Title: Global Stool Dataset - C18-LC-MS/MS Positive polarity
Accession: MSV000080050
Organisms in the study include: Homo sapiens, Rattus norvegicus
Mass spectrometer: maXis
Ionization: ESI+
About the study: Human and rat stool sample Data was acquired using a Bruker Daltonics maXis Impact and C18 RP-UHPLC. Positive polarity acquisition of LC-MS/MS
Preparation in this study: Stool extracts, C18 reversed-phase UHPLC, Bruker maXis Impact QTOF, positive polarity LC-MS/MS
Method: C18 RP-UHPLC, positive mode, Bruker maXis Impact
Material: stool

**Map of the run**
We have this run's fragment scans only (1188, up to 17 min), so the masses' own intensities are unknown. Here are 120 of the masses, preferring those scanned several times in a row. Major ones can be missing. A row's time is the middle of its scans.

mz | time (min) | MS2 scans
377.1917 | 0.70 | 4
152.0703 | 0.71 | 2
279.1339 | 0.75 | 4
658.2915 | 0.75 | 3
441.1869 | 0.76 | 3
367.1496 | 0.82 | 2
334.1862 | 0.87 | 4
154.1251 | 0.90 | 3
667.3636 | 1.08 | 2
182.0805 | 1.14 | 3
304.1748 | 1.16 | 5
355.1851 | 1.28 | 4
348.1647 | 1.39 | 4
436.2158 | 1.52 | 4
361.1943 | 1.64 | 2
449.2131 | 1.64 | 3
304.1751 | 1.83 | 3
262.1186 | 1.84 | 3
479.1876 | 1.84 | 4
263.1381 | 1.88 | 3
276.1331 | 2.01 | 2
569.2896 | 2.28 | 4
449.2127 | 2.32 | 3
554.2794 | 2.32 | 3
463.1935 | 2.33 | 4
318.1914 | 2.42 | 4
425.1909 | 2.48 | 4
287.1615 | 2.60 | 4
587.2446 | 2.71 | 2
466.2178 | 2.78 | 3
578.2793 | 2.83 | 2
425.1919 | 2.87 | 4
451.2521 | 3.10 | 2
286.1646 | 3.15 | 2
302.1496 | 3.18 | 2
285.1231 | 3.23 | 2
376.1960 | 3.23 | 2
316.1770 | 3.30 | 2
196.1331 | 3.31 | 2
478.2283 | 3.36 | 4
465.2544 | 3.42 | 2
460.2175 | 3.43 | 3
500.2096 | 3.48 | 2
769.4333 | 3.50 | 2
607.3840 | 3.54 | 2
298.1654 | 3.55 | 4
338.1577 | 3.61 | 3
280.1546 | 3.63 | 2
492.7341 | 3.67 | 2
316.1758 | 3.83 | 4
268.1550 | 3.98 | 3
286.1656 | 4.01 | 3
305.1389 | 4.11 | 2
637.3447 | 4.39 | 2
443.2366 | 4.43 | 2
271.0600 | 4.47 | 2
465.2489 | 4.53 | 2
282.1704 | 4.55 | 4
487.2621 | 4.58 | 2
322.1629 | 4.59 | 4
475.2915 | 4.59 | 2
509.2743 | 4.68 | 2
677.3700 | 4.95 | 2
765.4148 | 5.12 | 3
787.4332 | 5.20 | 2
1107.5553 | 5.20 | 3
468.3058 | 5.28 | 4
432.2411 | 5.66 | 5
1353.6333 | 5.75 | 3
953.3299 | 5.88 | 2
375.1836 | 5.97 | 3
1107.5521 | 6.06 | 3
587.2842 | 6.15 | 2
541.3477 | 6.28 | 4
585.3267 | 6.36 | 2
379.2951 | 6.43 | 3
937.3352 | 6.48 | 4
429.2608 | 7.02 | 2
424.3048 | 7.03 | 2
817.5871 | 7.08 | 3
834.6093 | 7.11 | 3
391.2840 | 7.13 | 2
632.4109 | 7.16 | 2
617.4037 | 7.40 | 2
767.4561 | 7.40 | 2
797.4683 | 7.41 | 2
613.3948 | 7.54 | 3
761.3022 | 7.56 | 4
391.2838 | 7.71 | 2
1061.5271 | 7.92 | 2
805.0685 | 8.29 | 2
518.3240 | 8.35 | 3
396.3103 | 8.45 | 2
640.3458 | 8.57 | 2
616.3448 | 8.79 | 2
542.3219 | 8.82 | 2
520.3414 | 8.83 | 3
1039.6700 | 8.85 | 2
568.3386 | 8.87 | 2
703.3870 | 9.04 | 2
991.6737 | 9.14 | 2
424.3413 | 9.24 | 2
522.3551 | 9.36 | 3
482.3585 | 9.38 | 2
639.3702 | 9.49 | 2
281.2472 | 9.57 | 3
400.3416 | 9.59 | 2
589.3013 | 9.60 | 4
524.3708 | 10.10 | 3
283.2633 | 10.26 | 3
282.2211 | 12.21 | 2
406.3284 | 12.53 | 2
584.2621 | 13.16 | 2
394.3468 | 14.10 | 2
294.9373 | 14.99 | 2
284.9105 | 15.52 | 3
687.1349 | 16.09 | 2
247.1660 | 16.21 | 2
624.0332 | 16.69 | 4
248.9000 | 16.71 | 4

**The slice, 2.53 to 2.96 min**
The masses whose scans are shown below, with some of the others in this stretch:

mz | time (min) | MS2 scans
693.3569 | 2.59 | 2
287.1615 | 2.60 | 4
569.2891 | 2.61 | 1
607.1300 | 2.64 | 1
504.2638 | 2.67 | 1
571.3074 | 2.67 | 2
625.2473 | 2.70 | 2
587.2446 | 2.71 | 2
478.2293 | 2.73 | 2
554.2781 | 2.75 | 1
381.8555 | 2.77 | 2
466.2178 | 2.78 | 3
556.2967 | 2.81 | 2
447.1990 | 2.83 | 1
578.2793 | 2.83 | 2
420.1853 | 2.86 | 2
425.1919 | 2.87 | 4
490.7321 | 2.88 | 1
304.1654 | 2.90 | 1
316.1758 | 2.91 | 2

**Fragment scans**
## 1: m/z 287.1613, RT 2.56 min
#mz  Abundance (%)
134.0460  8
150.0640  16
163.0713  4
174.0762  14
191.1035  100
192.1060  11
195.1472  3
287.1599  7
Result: C14H18N6O, seen as [M+H]+. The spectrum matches abacavir, Nc1nc(NC2CC2)c2ncn(C3C=CC(CO)C3)c2n1 (MSI level 2).
Peaks:
  m/z 134.0460 C5H4N5+
  m/z 163.0713 C6H7N6+
  m/z 174.0762 C8H8N5+
  m/z 191.1035 C8H11N6+ from *n1cnc2c(NC3CC3)nc(N)nc21
  m/z 287.1599 C14H19N6O+ (precursor)

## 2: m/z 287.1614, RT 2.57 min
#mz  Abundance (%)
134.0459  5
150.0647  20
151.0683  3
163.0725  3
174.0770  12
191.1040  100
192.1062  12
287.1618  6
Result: Putatively abacavir (C14H18N6O, [M+H]+): N(c1nc(N)nc2c1ncn2C1C=CC(CO)C1)C1CC1 A positional isomer or stereoisomer could give the same spectrum.
Peaks:
  m/z 134.0459 C5H4N5+
  m/z 163.0725 C6H7N6+
  m/z 174.0770 C8H8N5+
  m/z 191.1040 C8H11N6+ from *n1cnc2c(NC3CC3)nc(N)nc21
  m/z 287.1618 C14H19N6O+ (precursor)

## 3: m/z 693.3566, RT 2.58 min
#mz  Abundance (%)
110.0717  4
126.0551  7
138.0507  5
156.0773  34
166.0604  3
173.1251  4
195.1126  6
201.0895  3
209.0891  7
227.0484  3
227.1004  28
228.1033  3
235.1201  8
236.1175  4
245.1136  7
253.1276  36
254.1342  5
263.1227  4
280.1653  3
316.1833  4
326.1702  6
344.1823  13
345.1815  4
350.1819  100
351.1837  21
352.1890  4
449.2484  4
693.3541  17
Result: Likely formula C31H48N8O10 ([M+H]+, ion C31H49N8O10+).
Peaks:
  m/z 126.0551 C6H8NO2+
  m/z 195.1126 C10H15N2O2+
  m/z 316.1833 C9H26N5O7+
  m/z 693.3541 C31H49N8O10+ (precursor)
Structure candidates for C31H48N8O10 [M+H]+, most likely first:
  CC(=O)NC(C(=O)NC(C(=O)NC(C(=O)N1CCCC1C(=O)N1CCCC1C(=O)NC(Cc1cnc[nH]1)C(=O)O)C(C)C)C(C)O)C(C)O (in silico): 19%
  none of these: 81%

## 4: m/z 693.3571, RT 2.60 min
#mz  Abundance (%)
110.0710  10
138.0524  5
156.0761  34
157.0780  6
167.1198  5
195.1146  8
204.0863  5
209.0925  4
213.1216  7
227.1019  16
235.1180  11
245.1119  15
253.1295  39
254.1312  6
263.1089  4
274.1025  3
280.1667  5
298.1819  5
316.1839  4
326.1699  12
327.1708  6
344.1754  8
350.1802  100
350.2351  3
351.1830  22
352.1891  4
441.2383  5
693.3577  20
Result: Likely formula C31H48N8O10 ([M+H]+, ion C31H49N8O10+).
Peaks:
  m/z 110.0710 C5H8N3+
  m/z 156.0761 C6H10N3O2+
  m/z 204.0863 C8H14NO5+
  m/z 209.0925 C10H13N2O3+
  m/z 227.1019 C10H15N2O4+
  m/z 245.1119 C10H17N2O5+
  m/z 253.1295 C11H17N4O3+
  m/z 298.1819 C8H24N7O5+
  m/z 693.3577 C31H49N8O10+ (precursor)
Structure candidates for C31H48N8O10 [M+H]+, most likely first:
  CC(=O)NC(C(=O)NC(C(=O)NC(C(=O)N1CCCC1C(=O)N1CCCC1C(=O)NC(Cc1cnc[nH]1)C(=O)O)C(C)C)C(C)O)C(C)O (in silico): 19%
  none of these: 81%

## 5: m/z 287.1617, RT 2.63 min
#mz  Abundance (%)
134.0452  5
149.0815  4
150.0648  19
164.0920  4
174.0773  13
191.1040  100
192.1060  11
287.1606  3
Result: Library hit: abacavir; C14H18N6O; [M+H]+; Nc1nc(NC2CC2)c2ncn(C3C=CC(CO)C3)c2n1. A positional isomer or stereoisomer could give the same spectrum.
Peaks:
  m/z 134.0452 C5H4N5+
  m/z 149.0815 C7H9N4+
  m/z 164.0920 C7H10N5+
  m/z 174.0773 C8H8N5+
  m/z 191.1040 C8H11N6+ from *n1cnc2c(NC3CC3)nc(N)nc21
  m/z 287.1606 C14H19N6O+ (precursor)

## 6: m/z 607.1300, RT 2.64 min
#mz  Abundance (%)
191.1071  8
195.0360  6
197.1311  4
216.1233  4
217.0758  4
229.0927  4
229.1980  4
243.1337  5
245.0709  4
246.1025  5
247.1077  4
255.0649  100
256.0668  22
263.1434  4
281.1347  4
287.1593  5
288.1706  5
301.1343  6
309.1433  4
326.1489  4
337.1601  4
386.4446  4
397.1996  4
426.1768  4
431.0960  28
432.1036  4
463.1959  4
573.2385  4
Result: Ion formula probably C27H27O16+.
Peaks:
  m/z 191.1071 C12H15O2+
  m/z 255.0649 C15H11O4+
  m/z 263.1434 C19H19O+
  m/z 431.0960 C21H19O10+
Structure candidates for C27H26O16 [M+H]+, most likely first:
  Daidzein diglucuronide, O=C(O)C1OC(Oc2ccc(-c3coc4cc(OC5OC(C(=O)O)C(O)C(O)C5O)ccc4c3=O)cc2)C(O)C(O)C1O: 16%
  none of these: 84%

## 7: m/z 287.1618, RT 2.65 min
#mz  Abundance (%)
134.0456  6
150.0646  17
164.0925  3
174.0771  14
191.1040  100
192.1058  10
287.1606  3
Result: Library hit: abacavir; C14H18N6O; [M+H]+; N(c1nc(N)nc2c1ncn2C1C=CC(CO)C1)C1CC1.
Peaks:
  m/z 134.0456 C5H4N5+
  m/z 164.0925 C7H10N5+
  m/z 174.0771 C8H8N5+
  m/z 191.1040 C8H11N6+ from *n1cnc2c(NC3CC3)nc(N)nc21
  m/z 287.1606 C14H19N6O+ (precursor)

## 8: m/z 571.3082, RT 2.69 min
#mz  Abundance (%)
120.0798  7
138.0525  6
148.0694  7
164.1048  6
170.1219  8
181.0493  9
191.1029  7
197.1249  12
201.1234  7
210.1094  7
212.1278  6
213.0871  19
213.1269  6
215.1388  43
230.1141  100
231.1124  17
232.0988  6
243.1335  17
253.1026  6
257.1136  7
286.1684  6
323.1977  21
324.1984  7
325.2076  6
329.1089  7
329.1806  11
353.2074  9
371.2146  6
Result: Likely formula C25H42N6O9 ([M+H]+, ion C25H43N6O9+). This scan alone may not settle the call.
Peaks:
  m/z 120.0798 C8H10N+
  m/z 181.0493 C9H9O4+
  m/z 197.1249 C5H17N4O4+
  m/z 201.1234 C9H17N2O3+
  m/z 212.1278 C11H18NO3+
  m/z 213.1269 C15H17O+
  m/z 215.1388 C10H19N2O3+
  m/z 231.1124 C13H15N2O2+
  m/z 325.2076 C12H29N4O6+
  m/z 329.1089 C12H17N4O7+
  m/z 353.2074 C18H29N2O5+
Structure candidates for C25H42N6O9 [M+H]+, most likely first:
  CCC(C)C(NC(=O)C(N)CCC(=O)O)C(=O)NC(C(=O)N1CCCC1C(=O)NC(CC(N)=O)C(=O)O)C(C)C: 44%
  none of these: 56%

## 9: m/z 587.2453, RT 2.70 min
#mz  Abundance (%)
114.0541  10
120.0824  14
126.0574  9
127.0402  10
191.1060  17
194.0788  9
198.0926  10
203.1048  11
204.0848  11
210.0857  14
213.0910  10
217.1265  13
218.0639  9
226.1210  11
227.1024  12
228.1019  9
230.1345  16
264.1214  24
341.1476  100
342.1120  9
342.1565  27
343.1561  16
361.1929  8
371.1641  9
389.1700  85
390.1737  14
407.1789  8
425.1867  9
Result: Small ions: 114.0541 C5H8NO2+. No confident formula. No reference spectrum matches.

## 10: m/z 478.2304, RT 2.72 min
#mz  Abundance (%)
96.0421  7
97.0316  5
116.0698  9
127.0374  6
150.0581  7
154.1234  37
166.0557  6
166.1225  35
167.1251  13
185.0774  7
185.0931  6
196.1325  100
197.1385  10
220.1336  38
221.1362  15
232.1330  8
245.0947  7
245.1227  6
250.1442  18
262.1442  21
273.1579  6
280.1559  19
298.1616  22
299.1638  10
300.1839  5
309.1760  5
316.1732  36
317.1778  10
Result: Ion formula probably C21H36NO11+. This scan alone may not settle the call.
Peaks:
  m/z 116.0698 C5H10NO2+
  m/z 166.1225 C10H16NO+
  m/z 196.1325 C11H18NO2+
  m/z 220.1336 C13H18NO2+
  m/z 232.1330 C14H18NO2+
  m/z 245.0947 C18H13O+
  m/z 250.1442 C14H20NO3+
  m/z 262.1442 C15H20NO3+
  m/z 316.1732 C15H26NO6+
Structure candidates for C21H35NO11 [M+H]+, most likely first:
  O=C1CC2(CCCCC2)CN1CC1(O)OC(CO)C(OC2OC(CO)C(O)C(O)C2O)C1O: 11%
  O=C1CC2(CCCCC2)CN1CC1(O)OCC(O)C(OC2OC(CO)C(O)C(O)C2O)C1O: 7%
  O=C1CC2(CCCCC2)CN1C1OC(CO)C(OC2OC(CO)C(O)C(O)C2O)C(O)C1O: 5%
  none of these: 77%

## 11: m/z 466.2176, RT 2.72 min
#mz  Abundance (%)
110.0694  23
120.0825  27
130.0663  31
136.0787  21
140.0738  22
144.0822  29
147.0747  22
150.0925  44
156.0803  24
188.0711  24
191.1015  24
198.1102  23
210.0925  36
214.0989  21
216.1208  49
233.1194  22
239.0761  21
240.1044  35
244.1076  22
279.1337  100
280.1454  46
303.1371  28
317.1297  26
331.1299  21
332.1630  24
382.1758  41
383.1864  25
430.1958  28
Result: Mass differences fit 2 H2O to 430.1958. Small ions: 156.0803 C11H10N+. No confident formula. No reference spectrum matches.

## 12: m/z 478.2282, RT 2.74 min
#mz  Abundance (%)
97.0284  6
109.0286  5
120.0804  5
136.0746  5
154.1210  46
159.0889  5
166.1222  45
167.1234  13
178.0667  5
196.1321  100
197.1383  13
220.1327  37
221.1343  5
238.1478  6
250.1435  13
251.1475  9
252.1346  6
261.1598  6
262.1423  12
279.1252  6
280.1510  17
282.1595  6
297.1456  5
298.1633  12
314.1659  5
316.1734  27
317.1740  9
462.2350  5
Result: Ion formula probably C21H36NO11+.
Peaks:
  m/z 97.0284 C5H5O2+
  m/z 109.0286 C6H5O2+
  m/z 120.0804 C8H10N+
  m/z 136.0746 C8H10NO+
  m/z 166.1222 C10H16NO+
  m/z 196.1321 C11H18NO2+
  m/z 220.1327 C13H18NO2+
  m/z 250.1435 C14H20NO3+
  m/z 251.1475 C11H23O6+
  m/z 262.1423 C15H20NO3+
  m/z 298.1633 C15H24NO5+
  m/z 316.1734 C15H26NO6+
Structure candidates for C21H35NO11 [M+H]+, most likely first:
  O=C1CC2(CCCCC2)CN1CC1(O)OC(CO)C(OC2OC(CO)C(O)C(O)C2O)C1O: 16%
  O=C1CC2(CCCCC2)CN1CC1(O)OCC(O)C(OC2OC(CO)C(O)C(O)C2O)C1O: 10%
  O=C1CC2(CCCCC2)CN1C1OC(CO)C(OC2OC(CO)C(O)C(O)C2O)C(O)C1O: 7%
  none of these: 67%

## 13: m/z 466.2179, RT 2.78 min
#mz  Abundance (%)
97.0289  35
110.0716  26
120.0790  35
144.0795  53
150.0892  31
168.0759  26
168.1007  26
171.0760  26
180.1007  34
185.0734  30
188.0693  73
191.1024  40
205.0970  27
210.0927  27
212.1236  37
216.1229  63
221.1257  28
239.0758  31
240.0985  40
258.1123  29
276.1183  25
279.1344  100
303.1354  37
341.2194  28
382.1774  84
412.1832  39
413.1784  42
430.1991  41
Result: Ion formula C22H32N3O8+; adduct and structure open. This ion alone may not settle the call.
Peaks:
  m/z 97.0289 C5H5O2+
  m/z 110.0716 C5H8N3+
  m/z 144.0795 C10H10N+
  m/z 168.0759 C7H10N3O2+
  m/z 168.1007 C9H14NO2+
  m/z 171.0760 C7H11N2O3+
  m/z 180.1007 C10H14NO2+
  m/z 188.0693 C11H10NO2+
  m/z 191.1024 C7H15N2O4+
  m/z 205.0970 C11H13N2O2+
  m/z 212.1236 C6H18N3O5+
  m/z 216.1229 C10H18NO4+
  m/z 239.0758 C8H15O8+
  m/z 258.1123 C15H16NO3+
  m/z 276.1183 C10H18N3O6+
  m/z 279.1344 C14H19N2O4+
  m/z 303.1354 C19H17N3O+•
  m/z 412.1832 C19H28N2O8+•
  m/z 413.1784 C18H27N3O8+•

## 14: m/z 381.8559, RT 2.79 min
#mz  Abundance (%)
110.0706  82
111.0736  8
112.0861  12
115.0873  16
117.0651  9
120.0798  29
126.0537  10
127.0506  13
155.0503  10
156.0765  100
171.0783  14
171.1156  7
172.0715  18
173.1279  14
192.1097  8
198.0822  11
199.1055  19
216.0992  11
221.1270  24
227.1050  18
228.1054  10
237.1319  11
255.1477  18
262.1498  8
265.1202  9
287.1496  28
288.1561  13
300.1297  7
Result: Small ions: 171.1156 C13H15+, 120.0798 C8H10N+, 117.0651 C4H9N2O2+, 112.0861 C5H10N3+, 110.0706 C5H8N3+. Often a marker: 120.0798 (phenylalanine immonium), 110.0706 (histidine immonium); isomers are possible. No confident formula. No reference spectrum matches.

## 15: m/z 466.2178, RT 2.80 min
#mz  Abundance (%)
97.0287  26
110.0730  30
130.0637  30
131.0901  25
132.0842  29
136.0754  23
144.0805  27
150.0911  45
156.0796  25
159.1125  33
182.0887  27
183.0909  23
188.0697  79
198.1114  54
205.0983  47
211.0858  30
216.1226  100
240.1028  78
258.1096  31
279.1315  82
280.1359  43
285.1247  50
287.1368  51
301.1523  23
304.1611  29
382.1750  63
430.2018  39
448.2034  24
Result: Ion formula probably C22H32N3O8+.
Peaks:
  m/z 97.0287 C5H5O2+
  m/z 136.0754 C8H10NO+
  m/z 144.0805 C10H10N+
  m/z 150.0911 C9H12NO+
  m/z 156.0796 C11H10N+
  m/z 159.1125 C7H15N2O2+
  m/z 183.0909 C12H11N2+
  m/z 188.0697 C11H10NO2+
  m/z 198.1114 C10H16NO3+
  m/z 211.0858 C13H11N2O+
  m/z 216.1226 C10H18NO4+
  m/z 258.1096 C12H18O6+•
  m/z 285.1247 C19H15N3+•
  m/z 287.1368 C16H19N2O3+
  m/z 301.1523 C17H21N2O3+
  m/z 382.1750 C21H24N3O4+

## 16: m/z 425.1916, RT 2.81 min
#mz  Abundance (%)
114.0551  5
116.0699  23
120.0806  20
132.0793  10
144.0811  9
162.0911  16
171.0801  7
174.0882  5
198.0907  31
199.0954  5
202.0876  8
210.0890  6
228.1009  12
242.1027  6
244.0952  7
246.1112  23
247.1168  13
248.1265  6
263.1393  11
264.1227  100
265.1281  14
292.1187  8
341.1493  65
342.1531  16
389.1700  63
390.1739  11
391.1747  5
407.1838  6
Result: Likely formula C20H28N2O8 ([M+H]+, ion C20H29N2O8+).
Peaks:
  m/z 114.0551 C5H8NO2+
  m/z 116.0699 C5H10NO2+
  m/z 120.0806 C8H10N+
  m/z 144.0811 C10H10N+
  m/z 162.0911 C10H12NO+
  m/z 171.0801 C12H11O+
  m/z 198.0907 C13H12NO+
  m/z 228.1009 C14H14NO2+
  m/z 242.1027 C11H16NO5+
  m/z 244.0952 C14H14NO3+
  m/z 246.1112 C14H16NO3+
  m/z 247.1168 C11H19O6+
  m/z 248.1265 C14H18NO3+
  m/z 263.1393 C14H19N2O3+
  m/z 264.1227 C14H18NO4+
  m/z 292.1187 C15H18NO5+
  m/z 341.1493 C19H21N2O4+
  m/z 389.1700 C20H25N2O6+ (2 H2O lost)
Structure candidates for C20H28N2O8 [M+H]+, most likely first:
  O=C(CNC(Cc1ccccc1)C(=O)N1CCCC1C(=O)O)C(O)C(O)C(O)CO (in silico): 19%
  O=C(O)C1CCCN1C(=O)C(Cc1ccccc1)NCC1(O)OC(CO)C(O)C1O (in silico): 4%
  none of these: 77%

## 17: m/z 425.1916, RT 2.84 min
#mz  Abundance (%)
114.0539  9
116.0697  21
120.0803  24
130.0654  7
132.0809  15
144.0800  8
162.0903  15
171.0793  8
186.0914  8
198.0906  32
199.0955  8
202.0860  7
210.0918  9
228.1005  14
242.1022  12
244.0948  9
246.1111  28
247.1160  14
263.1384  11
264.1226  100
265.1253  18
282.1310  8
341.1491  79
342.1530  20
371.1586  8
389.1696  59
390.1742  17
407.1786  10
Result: Likely formula C20H28N2O8 ([M+H]+, ion C20H29N2O8+). Likely class: Carboxylic acids and derivatives.
Peaks:
  m/z 114.0539 C5H8NO2+
  m/z 116.0697 C5H10NO2+
  m/z 120.0803 C8H10N+
  m/z 130.0654 C9H8N+
  m/z 132.0809 C9H10N+
  m/z 144.0800 C10H10N+
  m/z 162.0903 C10H12NO+
  m/z 171.0793 C12H11O+
  m/z 186.0914 C12H12NO+
  m/z 198.0906 C13H12NO+
  m/z 202.0860 C12H12NO2+
  m/z 210.0918 C14H12NO+
  m/z 228.1005 C14H14NO2+
  m/z 242.1022 C11H16NO5+
  m/z 246.1111 C14H16NO3+
  m/z 247.1160 C11H19O6+
  m/z 263.1384 C14H19N2O3+
  m/z 264.1226 C14H18NO4+
  m/z 341.1491 C19H21N2O4+
  m/z 371.1586 C20H23N2O5+ (3 H2O lost)
  m/z 389.1696 C20H25N2O6+ (2 H2O lost)
  m/z 407.1786 C20H27N2O7+ (H2O lost)
Structure candidates for C20H28N2O8 [M+H]+, most likely first:
  O=C(CNC(Cc1ccccc1)C(=O)N1CCCC1C(=O)O)C(O)C(O)C(O)CO (in silico): 19%
  O=C(O)C1CCCN1C(=O)C(Cc1ccccc1)NCC1(O)OC(CO)C(O)C1O (in silico): 4%
  none of these: 77%

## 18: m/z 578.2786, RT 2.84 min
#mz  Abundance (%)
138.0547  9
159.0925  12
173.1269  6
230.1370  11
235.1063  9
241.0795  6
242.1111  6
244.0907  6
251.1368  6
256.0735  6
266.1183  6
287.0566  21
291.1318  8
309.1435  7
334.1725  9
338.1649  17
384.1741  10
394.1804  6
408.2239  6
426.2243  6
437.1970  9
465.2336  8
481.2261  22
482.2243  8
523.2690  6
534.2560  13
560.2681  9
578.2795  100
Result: Mass differences fit H2O to 560.2681. Small ions: 138.0547 C7H8NO2+. No confident formula. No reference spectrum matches.

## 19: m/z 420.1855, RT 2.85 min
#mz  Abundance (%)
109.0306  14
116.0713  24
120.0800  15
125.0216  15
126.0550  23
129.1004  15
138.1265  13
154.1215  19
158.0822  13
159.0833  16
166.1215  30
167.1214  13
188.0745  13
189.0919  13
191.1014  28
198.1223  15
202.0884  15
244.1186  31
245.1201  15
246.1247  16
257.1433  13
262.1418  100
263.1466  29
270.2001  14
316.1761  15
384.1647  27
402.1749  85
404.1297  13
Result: Mass differences fit H2O to 402.1749, 2 H2O to 384.1647. Small ions: 138.1265 C9H16N+, 126.0550 C6H8NO2+, 120.0800 C8H10N+. Often a marker: 120.0800 (phenylalanine immonium); isomers are possible. No confident formula. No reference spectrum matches.

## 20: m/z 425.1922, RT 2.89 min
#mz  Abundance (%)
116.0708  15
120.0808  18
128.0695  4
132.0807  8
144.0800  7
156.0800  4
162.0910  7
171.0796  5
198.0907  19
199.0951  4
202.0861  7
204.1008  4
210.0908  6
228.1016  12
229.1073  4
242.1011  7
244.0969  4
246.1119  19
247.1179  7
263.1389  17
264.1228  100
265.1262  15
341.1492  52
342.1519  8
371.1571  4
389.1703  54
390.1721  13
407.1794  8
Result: Likely formula C20H28N2O8 ([M+H]+, ion C20H29N2O8+). Likely class: Carboxylic acids and derivatives.
Peaks:
  m/z 116.0708 C5H10NO2+
  m/z 120.0808 C8H10N+
  m/z 132.0807 C9H10N+
  m/z 144.0800 C10H10N+
  m/z 162.0910 C10H12NO+
  m/z 171.0796 C12H11O+
  m/z 198.0907 C13H12NO+
  m/z 202.0861 C12H12NO2+
  m/z 210.0908 C14H12NO+
  m/z 228.1016 C14H14NO2+
  m/z 242.1011 C11H16NO5+
  m/z 244.0969 C14H14NO3+
  m/z 246.1119 C14H16NO3+
  m/z 263.1389 C14H19N2O3+
  m/z 264.1228 C14H18NO4+
  m/z 341.1492 C19H21N2O4+
  m/z 389.1703 C20H25N2O6+ (2 H2O lost)
  m/z 407.1794 C20H27N2O7+ (H2O lost)
Structure candidates for C20H28N2O8 [M+H]+, most likely first:
  O=C(CNC(Cc1ccccc1)C(=O)N1CCCC1C(=O)O)C(O)C(O)C(O)CO (in silico): 19%
  O=C(O)C1CCCN1C(=O)C(Cc1ccccc1)NCC1(O)OC(CO)C(O)C1O (in silico): 4%
  none of these: 77%

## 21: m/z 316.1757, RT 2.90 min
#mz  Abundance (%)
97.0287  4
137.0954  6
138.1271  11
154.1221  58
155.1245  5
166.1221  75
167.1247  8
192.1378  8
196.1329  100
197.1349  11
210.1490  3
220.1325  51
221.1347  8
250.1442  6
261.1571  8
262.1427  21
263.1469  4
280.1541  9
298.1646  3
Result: Likely formula C15H25NO6 ([M+H]+, ion C15H26NO6+).
Peaks:
  m/z 97.0287 C5H5O2+
  m/z 137.0954 C9H13O+
  m/z 138.1271 C9H16N+
  m/z 154.1221 C9H16NO+
  m/z 166.1221 C10H16NO+
  m/z 192.1378 C12H18NO+
  m/z 196.1329 C11H18NO2+
  m/z 220.1325 C13H18NO2+
  m/z 250.1442 C14H20NO3+
  m/z 262.1427 C15H20NO3+ (3 H2O lost)
  m/z 280.1541 C15H22NO4+ (2 H2O lost)

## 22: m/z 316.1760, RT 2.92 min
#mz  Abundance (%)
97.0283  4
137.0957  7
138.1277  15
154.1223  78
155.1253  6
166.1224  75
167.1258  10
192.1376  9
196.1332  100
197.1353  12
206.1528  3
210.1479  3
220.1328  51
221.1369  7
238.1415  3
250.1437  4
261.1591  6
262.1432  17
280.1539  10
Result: Likely formula C15H25NO6 ([M+H]+, ion C15H26NO6+).
Peaks:
  m/z 137.0957 C9H13O+
  m/z 138.1277 C9H16N+
  m/z 154.1223 C9H16NO+
  m/z 166.1224 C10H16NO+
  m/z 192.1376 C12H18NO+
  m/z 196.1332 C11H18NO2+
  m/z 220.1328 C13H18NO2+
  m/z 250.1437 C14H20NO3+
  m/z 262.1432 C15H20NO3+ (3 H2O lost)
  m/z 280.1539 C15H22NO4+ (2 H2O lost)

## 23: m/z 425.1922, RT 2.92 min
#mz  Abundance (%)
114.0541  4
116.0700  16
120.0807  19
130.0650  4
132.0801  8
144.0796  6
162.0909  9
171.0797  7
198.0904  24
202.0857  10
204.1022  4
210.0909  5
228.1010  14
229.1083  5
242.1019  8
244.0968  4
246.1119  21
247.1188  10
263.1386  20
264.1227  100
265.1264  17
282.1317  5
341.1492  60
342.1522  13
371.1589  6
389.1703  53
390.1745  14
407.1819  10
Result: Likely formula C20H28N2O8 ([M+H]+, ion C20H29N2O8+). Likely class: Carboxylic acids and derivatives.
Peaks:
  m/z 114.0541 C5H8NO2+
  m/z 116.0700 C5H10NO2+
  m/z 120.0807 C8H10N+
  m/z 130.0650 C9H8N+
  m/z 132.0801 C9H10N+
  m/z 144.0796 C10H10N+
  m/z 162.0909 C10H12NO+
  m/z 171.0797 C12H11O+
  m/z 198.0904 C13H12NO+
  m/z 202.0857 C12H12NO2+
  m/z 204.1022 C12H14NO2+
  m/z 210.0909 C14H12NO+
  m/z 228.1010 C14H14NO2+
  m/z 242.1019 C11H16NO5+
  m/z 244.0968 C14H14NO3+
  m/z 246.1119 C14H16NO3+
  m/z 247.1188 C14H17NO3+•
  m/z 263.1386 C14H19N2O3+
  m/z 264.1227 C14H18NO4+
  m/z 282.1317 C14H20NO5+
  m/z 341.1492 C19H21N2O4+
  m/z 371.1589 C20H23N2O5+ (3 H2O lost)
  m/z 389.1703 C20H25N2O6+ (2 H2O lost)
  m/z 407.1819 C20H27N2O7+ (H2O lost)
Structure candidates for C20H28N2O8 [M+H]+, most likely first:
  O=C(CNC(Cc1ccccc1)C(=O)N1CCCC1C(=O)O)C(O)C(O)C(O)CO (in silico): 19%
  O=C(O)C1CCCN1C(=O)C(Cc1ccccc1)NCC1(O)OC(CO)C(O)C1O (in silico): 4%
  none of these: 77%

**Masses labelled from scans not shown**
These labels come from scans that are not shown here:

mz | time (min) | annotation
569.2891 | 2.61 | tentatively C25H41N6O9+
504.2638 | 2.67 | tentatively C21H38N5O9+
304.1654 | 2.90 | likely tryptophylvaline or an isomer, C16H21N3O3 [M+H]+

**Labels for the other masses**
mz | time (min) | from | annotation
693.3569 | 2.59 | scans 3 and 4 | probably C31H48N8O10 [M+H]+
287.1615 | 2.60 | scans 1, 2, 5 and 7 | putatively abacavir, C14H18N6O [M+H]+
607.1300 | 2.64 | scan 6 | tentatively C27H27O16+
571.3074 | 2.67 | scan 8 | probably C25H42N6O9 [M+H]+
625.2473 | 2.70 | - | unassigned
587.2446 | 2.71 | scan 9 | unassigned
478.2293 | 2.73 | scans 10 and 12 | tentatively C21H36NO11+
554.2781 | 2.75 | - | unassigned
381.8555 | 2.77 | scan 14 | unassigned
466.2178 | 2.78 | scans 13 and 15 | probably C22H32N3O8+
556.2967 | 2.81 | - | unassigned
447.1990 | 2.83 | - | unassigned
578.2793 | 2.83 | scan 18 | unassigned
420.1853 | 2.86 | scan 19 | unassigned
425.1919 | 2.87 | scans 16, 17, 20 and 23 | probably C20H28N2O8 [M+H]+
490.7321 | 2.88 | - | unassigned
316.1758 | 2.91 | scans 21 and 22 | probably C15H25NO6 [M+H]+